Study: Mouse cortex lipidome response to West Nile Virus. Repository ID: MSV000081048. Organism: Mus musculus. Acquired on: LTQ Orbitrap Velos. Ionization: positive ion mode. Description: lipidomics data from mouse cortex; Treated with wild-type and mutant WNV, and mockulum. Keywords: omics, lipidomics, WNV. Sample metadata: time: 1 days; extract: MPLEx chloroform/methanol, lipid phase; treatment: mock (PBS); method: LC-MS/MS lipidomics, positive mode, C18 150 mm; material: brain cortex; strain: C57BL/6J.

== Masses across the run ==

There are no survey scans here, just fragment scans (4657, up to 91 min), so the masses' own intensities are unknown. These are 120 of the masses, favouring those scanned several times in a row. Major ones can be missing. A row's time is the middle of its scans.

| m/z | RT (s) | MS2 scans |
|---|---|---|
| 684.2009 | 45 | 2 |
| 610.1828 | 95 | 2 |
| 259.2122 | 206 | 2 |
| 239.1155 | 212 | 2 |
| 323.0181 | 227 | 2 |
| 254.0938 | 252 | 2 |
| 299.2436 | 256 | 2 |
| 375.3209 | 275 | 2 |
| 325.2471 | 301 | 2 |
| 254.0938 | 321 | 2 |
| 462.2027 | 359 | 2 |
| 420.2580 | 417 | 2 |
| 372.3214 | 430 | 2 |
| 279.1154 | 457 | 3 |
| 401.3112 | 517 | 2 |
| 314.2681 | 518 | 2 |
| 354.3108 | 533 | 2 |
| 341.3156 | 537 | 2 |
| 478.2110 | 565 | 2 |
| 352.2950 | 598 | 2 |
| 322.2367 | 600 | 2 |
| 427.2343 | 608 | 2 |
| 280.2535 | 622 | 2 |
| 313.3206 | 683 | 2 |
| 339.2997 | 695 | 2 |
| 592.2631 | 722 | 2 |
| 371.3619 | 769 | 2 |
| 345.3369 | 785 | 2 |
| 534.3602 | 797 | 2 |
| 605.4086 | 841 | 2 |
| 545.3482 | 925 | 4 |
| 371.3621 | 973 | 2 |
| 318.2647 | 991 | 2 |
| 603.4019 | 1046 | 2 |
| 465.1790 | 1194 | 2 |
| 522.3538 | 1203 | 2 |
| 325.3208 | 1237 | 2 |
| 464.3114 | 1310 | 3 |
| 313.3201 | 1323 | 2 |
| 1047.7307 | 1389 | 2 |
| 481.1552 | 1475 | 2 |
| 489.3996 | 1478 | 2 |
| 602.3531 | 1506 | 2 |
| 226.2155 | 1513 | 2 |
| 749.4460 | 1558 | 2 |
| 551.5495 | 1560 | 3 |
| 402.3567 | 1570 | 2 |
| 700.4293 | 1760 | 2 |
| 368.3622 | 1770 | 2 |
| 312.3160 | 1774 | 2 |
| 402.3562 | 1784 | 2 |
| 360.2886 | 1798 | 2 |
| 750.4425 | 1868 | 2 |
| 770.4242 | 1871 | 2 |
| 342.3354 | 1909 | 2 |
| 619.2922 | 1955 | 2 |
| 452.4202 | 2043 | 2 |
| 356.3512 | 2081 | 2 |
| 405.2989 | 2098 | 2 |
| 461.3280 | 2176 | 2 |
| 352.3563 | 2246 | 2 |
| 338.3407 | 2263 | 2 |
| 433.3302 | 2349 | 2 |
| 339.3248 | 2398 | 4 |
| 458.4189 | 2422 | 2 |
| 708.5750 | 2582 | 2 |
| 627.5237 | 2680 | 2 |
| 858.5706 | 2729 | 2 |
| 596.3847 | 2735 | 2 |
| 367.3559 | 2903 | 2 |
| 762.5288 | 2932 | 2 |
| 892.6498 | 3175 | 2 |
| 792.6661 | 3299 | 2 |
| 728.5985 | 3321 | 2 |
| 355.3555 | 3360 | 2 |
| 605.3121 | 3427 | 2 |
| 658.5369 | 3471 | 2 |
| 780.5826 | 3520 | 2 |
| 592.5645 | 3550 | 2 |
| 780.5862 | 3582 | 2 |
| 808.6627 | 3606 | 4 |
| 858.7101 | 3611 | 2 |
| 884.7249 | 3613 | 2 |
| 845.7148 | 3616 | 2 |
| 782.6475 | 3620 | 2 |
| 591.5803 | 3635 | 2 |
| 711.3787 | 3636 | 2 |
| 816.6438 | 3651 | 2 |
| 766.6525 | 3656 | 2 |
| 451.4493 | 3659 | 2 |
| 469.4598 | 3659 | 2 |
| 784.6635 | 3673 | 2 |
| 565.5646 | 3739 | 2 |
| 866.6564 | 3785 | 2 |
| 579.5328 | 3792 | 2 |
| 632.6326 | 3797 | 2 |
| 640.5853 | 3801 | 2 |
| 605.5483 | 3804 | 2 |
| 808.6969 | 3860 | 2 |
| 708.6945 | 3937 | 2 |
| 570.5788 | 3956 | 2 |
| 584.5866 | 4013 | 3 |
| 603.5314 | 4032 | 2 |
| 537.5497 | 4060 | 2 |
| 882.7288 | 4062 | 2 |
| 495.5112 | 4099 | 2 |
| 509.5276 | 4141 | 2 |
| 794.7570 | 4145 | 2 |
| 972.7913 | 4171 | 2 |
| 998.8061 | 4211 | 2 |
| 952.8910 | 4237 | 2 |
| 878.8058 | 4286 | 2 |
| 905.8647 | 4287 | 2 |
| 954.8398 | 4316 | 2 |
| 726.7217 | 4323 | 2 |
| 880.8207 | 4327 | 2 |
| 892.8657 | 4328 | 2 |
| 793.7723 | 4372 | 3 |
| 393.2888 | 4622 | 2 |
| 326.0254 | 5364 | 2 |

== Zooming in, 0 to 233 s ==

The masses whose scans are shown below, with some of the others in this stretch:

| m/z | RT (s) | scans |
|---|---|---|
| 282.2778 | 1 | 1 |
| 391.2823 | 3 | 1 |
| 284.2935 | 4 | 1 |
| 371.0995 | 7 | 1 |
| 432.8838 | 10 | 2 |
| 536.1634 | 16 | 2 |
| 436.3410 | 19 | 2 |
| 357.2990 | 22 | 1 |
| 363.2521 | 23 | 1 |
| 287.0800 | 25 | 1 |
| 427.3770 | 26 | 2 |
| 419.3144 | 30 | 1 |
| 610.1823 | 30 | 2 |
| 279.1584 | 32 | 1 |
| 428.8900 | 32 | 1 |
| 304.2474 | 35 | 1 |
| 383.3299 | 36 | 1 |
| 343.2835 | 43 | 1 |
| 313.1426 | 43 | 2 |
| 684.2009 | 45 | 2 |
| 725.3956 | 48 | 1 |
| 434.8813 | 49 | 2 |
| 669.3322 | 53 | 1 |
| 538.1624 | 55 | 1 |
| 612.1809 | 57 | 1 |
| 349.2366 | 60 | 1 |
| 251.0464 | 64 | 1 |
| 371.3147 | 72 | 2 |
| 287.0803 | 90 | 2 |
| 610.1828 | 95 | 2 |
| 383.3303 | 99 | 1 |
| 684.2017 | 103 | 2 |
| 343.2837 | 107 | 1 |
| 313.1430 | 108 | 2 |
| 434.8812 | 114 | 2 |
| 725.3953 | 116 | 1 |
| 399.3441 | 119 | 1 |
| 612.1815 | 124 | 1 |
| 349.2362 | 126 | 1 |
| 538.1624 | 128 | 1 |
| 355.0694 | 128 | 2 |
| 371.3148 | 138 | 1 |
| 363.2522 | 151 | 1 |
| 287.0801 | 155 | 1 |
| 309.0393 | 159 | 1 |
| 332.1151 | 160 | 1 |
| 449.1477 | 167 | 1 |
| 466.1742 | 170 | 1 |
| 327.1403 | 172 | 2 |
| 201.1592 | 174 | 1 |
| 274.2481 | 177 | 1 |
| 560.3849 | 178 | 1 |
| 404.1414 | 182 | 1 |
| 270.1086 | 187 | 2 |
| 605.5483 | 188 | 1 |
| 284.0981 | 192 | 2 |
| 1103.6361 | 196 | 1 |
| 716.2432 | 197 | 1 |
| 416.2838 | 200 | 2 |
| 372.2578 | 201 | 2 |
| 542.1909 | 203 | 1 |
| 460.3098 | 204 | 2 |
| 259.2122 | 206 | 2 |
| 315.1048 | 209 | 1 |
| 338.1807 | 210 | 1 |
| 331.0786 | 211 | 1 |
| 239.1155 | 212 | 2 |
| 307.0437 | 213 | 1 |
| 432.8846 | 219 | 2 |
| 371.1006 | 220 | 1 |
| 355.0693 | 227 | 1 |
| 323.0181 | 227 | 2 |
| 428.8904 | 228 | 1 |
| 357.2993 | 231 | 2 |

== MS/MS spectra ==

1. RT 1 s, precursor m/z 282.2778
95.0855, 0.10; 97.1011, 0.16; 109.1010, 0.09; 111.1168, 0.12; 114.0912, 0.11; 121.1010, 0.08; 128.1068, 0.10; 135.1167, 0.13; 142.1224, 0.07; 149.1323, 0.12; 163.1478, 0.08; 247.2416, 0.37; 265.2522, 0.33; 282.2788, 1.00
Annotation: A weak lead: FA 18:1 amide, C18H35NO, [M+H]+. Confidence 0.53.
Fragment ions: m/z 282.2788 C18H36NO+ (precursor); m/z 265.2522 C18H33O+ (loss of NH3); m/z 247.2416 C18H31+ (loss of H2O + NH3); m/z 149.1323 C11H17+; m/z 142.1224 C8H16NO+ (loss of C10H20); m/z 135.1167 C10H15+; m/z 128.1068 C7H14NO+ (loss of C11H22); m/z 121.1010 C9H13+; m/z 114.0912 C6H12NO+ (loss of C12H24); m/z 111.1168 C8H15+ (loss of C10H21NO); m/z 109.1010 C8H13+ (loss of C10H23NO); m/z 97.1011 C7H13+ (loss of C11H23NO); m/z 95.0855 C7H11+ (loss of C11H25NO)

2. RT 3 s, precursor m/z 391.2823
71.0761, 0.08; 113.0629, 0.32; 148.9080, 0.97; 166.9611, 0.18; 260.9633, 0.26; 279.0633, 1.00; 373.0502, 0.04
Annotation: Ion formula probably C24H39O4+. This scan alone may not settle the call. Some main peaks are unassigned, so the spectrum may be mixed.

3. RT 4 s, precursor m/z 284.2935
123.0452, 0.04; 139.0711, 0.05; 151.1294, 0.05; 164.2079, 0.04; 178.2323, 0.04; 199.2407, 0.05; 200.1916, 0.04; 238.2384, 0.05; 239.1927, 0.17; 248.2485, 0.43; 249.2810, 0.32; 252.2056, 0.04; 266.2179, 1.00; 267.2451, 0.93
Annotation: Ion formula probably C18H38NO+.

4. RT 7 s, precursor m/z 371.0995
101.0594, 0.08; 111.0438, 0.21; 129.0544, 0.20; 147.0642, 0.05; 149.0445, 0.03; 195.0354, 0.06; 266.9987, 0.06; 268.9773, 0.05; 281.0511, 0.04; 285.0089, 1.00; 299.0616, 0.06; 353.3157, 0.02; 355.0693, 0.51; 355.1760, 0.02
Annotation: Fragments with one fitting formula: 129.0544 C6H9O3+, 111.0438 C6H7O2+, 101.0594 C5H9O2+.

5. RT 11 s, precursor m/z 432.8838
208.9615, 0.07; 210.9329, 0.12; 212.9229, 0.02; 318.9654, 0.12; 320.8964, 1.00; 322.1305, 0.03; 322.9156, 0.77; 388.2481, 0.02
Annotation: Reads as inorganic or metal-containing ion. This scan alone may not settle the call. Confidence 0.78.

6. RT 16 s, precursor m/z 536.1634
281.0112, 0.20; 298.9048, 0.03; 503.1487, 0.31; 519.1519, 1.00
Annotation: Reads as siloxane background ion. This scan alone may not settle the call. Confidence 0.93.

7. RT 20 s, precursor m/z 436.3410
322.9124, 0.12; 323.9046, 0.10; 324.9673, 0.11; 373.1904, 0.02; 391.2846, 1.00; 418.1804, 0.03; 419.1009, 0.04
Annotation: Ion formula probably C26H46NO4+. Confidence 0.82.
Fragment ions: m/z 391.2846 C24H39O4+ (loss of C2H7N)
Candidates for C26H42O4 [M+NH4]+, with the chance of each: Maxacalcitol, C=C1C(=CC=C2CCCC3(C)C2CCC3C(C)OCCC(C)(C)O)CC(O)CC1O: 49%; other: 51%

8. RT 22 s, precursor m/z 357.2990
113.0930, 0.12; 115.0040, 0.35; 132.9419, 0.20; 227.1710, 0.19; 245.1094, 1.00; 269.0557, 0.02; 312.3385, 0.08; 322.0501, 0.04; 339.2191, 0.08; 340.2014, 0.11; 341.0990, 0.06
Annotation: Ion formula probably C21H41O4+. This scan alone may not settle the call. Some main peaks are unassigned, so the spectrum may be mixed.

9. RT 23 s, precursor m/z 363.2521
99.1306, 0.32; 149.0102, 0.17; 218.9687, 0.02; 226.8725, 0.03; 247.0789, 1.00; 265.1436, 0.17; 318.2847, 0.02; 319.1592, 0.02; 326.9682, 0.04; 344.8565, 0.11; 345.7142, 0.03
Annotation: Ion formula probably C22H35O4+. This scan alone may not settle the call. Some main peaks are unassigned, so the spectrum may be mixed.

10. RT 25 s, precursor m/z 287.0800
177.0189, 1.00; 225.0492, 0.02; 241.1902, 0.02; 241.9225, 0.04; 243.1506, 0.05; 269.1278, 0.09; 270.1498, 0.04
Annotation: Ion formula probably C10H15N4O4S+. This scan alone may not settle the call. Confidence 0.69.

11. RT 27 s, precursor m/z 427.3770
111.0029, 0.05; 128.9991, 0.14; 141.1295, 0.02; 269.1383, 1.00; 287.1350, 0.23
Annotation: The ion is C26H51O4+. This scan alone may not settle the call. Some main peaks are unassigned, so the spectrum may be mixed.

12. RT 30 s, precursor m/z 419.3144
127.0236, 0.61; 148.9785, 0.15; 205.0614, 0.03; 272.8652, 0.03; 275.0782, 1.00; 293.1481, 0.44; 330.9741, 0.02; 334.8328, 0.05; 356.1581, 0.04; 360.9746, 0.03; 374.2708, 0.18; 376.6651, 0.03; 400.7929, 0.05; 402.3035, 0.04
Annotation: Ion formula probably C26H43O4+. This scan alone may not settle the call. Some main peaks are unassigned, so the spectrum may be mixed.

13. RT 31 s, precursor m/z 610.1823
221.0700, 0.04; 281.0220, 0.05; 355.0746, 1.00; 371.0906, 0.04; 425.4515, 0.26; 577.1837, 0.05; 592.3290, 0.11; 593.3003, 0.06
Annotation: Reads as siloxane background ion. This scan alone may not settle the call. Confidence 0.93.

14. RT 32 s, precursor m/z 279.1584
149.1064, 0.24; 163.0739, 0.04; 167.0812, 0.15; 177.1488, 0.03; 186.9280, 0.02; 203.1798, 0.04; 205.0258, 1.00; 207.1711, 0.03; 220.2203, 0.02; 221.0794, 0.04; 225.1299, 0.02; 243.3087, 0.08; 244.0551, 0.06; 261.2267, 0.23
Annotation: The ion is C16H23O4+. This scan alone may not settle the call. Some main peaks are unassigned, so the spectrum may be mixed.

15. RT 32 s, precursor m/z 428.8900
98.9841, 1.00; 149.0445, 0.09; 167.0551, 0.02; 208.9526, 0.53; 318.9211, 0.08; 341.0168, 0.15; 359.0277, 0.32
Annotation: Likely Tris(1,3-dichloro-2-propyl) phosphate, O=P(OC(CCl)CCl)(OC(CCl)CCl)OC(CCl)CCl or a close isomer (C9H15Cl6O4P, [M+H]+). Confidence 0.77. Class: Organic phosphoric acids and derivatives.
Fragment ions: m/z 208.9526 C3H8Cl2O4P+
Candidates for C9H15Cl6O4P [M+H]+, with the chance of each: Tris(1,3-dichloro-2-propyl) phosphate, O=P(OC(CCl)CCl)(OC(CCl)CCl)OC(CCl)CCl: 40%; other: 60%

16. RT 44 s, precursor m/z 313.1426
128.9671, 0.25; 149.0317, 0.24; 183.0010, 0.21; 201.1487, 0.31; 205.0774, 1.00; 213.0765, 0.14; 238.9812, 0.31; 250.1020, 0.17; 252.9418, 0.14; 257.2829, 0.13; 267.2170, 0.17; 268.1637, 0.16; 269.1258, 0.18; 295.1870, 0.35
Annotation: Ion formula probably C19H21O4+. This scan alone may not settle the call. Some main peaks are unassigned, so the spectrum may be mixed.

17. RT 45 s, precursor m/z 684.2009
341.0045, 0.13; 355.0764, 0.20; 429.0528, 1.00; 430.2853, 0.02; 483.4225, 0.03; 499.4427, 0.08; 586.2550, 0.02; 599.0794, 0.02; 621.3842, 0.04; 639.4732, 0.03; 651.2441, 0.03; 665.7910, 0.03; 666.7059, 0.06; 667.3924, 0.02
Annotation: Reads as siloxane background ion. This scan alone may not settle the call. Confidence 0.93.

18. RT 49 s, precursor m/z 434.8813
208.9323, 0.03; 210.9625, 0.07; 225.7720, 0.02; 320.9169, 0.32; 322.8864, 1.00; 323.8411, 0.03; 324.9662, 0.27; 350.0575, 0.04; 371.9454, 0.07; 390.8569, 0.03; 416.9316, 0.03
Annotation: Reads as inorganic or metal-containing ion. Confidence 0.65.

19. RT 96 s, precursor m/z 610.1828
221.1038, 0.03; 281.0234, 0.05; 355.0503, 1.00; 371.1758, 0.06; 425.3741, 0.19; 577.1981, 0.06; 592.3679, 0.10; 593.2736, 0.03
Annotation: Reads as siloxane background ion. This scan alone may not settle the call. Confidence 0.93.

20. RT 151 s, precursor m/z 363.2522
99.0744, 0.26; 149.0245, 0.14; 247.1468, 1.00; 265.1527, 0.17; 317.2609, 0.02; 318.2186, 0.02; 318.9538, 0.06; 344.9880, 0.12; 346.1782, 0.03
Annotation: Formula candidates: C22H35O4+ 0.31.

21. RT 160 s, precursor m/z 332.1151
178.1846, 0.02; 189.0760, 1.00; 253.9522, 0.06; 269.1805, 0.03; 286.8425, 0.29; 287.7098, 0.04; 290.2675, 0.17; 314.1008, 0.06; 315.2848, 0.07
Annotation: Formula candidates: C14H22NO6S+ 0.10.

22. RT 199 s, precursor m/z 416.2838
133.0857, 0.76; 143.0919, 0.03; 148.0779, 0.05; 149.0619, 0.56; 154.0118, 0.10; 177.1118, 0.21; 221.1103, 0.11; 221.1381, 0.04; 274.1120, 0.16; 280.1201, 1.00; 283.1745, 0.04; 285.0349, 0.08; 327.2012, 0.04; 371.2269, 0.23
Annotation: Mass differences fit C2H7N to 371.2269. Fragments with one fitting formula: 133.0857 C6H13O3+. Commonly read as 133.0857 (polyethylene glycol unit), though other structures fit.

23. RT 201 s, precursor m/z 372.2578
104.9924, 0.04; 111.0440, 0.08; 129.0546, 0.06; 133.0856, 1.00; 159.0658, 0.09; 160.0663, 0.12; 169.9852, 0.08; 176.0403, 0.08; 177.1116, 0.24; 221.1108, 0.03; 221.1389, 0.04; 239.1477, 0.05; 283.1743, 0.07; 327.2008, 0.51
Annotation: Ion formula probably C16H38NO8+. Confidence 0.57.
Fragment ions: m/z 327.2008 C14H31O8+ (loss of C2H7N); m/z 283.1743 C12H27O7+ (loss of C4H11NO); m/z 239.1477 C10H23O6+ (loss of C6H15NO2); m/z 177.1116 C8H17O4+; m/z 159.0658 C7H11O4+; m/z 133.0856 C6H13O3+; m/z 129.0546 C6H9O3+; m/z 111.0440 C6H7O2+
Candidates for C16H34O8 [M+NH4]+, with the chance of each: CCOCCOCCOCCOCCOCCOCCOCCO: 23%; CCC(O)COCCOCCOCCOCCOCCOCCO: 5%; other: 72%

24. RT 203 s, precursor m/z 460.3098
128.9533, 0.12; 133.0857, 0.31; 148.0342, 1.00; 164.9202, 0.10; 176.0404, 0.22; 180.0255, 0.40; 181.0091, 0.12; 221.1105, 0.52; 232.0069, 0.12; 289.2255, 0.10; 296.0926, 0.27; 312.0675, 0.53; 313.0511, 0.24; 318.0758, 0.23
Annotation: Fragments with one fitting formula: 133.0857 C6H13O3+. Commonly read as 133.0857 (polyethylene glycol unit), though other structures fit.

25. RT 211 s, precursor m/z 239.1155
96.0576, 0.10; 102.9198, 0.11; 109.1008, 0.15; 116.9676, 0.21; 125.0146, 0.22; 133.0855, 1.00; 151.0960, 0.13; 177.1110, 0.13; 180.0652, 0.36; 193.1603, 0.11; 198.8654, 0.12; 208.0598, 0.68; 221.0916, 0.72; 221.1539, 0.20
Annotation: Fragments with one fitting formula: 133.0855 C6H13O3+, 109.1008 C8H13+. Commonly read as 133.0855 (polyethylene glycol unit), though other structures fit.

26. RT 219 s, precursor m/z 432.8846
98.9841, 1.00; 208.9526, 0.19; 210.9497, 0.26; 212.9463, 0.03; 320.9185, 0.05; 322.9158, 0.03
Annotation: Reads as inorganic or metal-containing ion. Confidence 0.80.

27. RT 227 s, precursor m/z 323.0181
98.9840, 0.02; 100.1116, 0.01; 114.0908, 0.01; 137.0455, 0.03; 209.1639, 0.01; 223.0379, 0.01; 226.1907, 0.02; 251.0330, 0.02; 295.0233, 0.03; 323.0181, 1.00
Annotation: Mass differences fit CO to 295.0233. Fragments with one fitting formula: 137.0455 C5H5N4O+, 100.1116 C6H14N+.

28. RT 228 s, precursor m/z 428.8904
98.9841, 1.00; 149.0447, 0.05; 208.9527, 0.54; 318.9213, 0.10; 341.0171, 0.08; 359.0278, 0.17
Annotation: Likely Tris(1,3-dichloro-2-propyl) phosphate, O=P(OC(CCl)CCl)(OC(CCl)CCl)OC(CCl)CCl or a close isomer (C9H15Cl6O4P, [M+H]+). Confidence 0.77.
Fragment ions: m/z 208.9527 C3H8Cl2O4P+
Candidates for C9H15Cl6O4P [M+H]+, with the chance of each: Tris(1,3-dichloro-2-propyl) phosphate, O=P(OC(CCl)CCl)(OC(CCl)CCl)OC(CCl)CCl: 40%; other: 60%

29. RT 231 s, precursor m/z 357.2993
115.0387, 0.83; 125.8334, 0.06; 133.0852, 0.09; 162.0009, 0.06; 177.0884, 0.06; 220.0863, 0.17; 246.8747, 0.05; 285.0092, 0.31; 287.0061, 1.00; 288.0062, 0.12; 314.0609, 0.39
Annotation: Ion formula probably C21H41O4+. This scan alone may not settle the call. Some main peaks are unassigned, so the spectrum may be mixed.

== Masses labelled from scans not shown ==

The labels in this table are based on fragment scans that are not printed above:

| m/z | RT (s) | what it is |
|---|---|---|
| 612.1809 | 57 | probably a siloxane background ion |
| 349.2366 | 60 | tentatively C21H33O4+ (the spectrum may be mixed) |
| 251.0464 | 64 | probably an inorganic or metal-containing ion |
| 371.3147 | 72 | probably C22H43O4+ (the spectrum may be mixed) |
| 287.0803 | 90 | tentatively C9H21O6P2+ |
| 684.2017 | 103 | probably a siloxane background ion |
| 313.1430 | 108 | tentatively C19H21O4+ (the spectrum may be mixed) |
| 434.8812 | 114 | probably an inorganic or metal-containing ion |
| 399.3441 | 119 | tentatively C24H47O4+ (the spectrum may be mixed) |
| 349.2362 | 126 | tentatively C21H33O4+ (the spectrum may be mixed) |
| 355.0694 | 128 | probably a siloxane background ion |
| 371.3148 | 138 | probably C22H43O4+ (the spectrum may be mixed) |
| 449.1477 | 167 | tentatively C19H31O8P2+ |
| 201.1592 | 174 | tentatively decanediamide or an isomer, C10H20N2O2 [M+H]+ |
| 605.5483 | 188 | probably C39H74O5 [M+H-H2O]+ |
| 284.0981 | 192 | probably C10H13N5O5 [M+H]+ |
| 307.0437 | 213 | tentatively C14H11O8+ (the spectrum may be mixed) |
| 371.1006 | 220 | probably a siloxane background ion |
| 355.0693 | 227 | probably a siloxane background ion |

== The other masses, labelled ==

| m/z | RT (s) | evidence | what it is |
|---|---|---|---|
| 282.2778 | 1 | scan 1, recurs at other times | tentatively FA 18:1 amide, C18H35NO [M+H]+, usually a lab contaminant (perhaps background, or a peak's tail) |
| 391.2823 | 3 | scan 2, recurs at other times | tentatively C24H39O4+ (the spectrum may be mixed) (perhaps background, or a peak's tail) |
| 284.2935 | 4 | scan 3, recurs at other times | tentatively C18H38NO+ (perhaps background, or a peak's tail) |
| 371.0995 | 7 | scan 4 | unknown |
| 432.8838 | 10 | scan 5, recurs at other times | probably an inorganic or metal-containing ion (perhaps background, or a peak's tail) |
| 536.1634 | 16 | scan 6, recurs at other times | probably a siloxane background ion (perhaps background, or a peak's tail) |
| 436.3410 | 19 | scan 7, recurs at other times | tentatively C26H46NO4+ (perhaps background, or a peak's tail) |
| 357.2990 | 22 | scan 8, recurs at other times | tentatively C21H41O4+ (the spectrum may be mixed) (perhaps background, or a peak's tail) |
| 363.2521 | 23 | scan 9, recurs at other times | tentatively C22H35O4+ (the spectrum may be mixed) (perhaps background, or a peak's tail) |
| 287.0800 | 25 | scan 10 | tentatively C10H15N4O4S+ |
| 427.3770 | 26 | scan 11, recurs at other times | probably C26H51O4+ (the spectrum may be mixed) (perhaps background, or a peak's tail) |
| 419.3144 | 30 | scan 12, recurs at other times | tentatively C26H43O4+ (the spectrum may be mixed) (perhaps background, or a peak's tail) |
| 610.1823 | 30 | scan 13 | probably a siloxane background ion |
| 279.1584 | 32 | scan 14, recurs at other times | probably C16H23O4+ (the spectrum may be mixed) (perhaps background, or a peak's tail) |
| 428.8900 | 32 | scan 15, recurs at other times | likely Tris(1,3-dichloro-2-propyl) phosphate or an isomer, C9H15Cl6O4P [M+H]+, usually a lab contaminant (perhaps background, or a peak's tail) |
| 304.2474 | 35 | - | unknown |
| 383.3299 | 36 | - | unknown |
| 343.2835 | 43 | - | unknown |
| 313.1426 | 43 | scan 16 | tentatively C19H21O4+ (the spectrum may be mixed) |
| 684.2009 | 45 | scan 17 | probably a siloxane background ion |
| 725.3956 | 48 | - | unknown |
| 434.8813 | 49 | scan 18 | probably an inorganic or metal-containing ion |
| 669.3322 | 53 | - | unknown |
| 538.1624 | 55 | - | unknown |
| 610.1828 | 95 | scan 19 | probably a siloxane background ion |
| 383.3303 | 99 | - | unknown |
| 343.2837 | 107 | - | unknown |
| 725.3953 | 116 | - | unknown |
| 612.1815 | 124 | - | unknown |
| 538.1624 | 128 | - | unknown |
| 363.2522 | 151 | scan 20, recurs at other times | unknown (perhaps background, or a peak's tail) |
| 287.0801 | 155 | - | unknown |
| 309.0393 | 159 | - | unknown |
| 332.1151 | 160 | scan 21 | unknown |
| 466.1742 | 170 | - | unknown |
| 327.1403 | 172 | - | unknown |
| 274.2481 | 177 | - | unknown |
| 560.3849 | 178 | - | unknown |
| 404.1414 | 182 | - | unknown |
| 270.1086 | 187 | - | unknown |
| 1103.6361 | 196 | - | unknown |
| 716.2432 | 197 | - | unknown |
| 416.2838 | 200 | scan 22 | unknown |
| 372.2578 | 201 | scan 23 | tentatively C16H38NO8+ |
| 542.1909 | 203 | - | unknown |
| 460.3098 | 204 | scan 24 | unknown |
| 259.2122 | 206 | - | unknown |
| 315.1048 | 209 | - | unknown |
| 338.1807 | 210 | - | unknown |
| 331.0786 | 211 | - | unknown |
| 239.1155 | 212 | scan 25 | unknown |
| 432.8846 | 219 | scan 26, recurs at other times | probably an inorganic or metal-containing ion (perhaps background, or a peak's tail) |
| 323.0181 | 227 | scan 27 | unknown |
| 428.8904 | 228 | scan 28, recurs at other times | likely Tris(1,3-dichloro-2-propyl) phosphate or an isomer, C9H15Cl6O4P [M+H]+, usually a lab contaminant (perhaps background, or a peak's tail) |
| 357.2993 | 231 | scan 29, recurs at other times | tentatively C21H41O4+ (the spectrum may be mixed) (perhaps background, or a peak's tail) |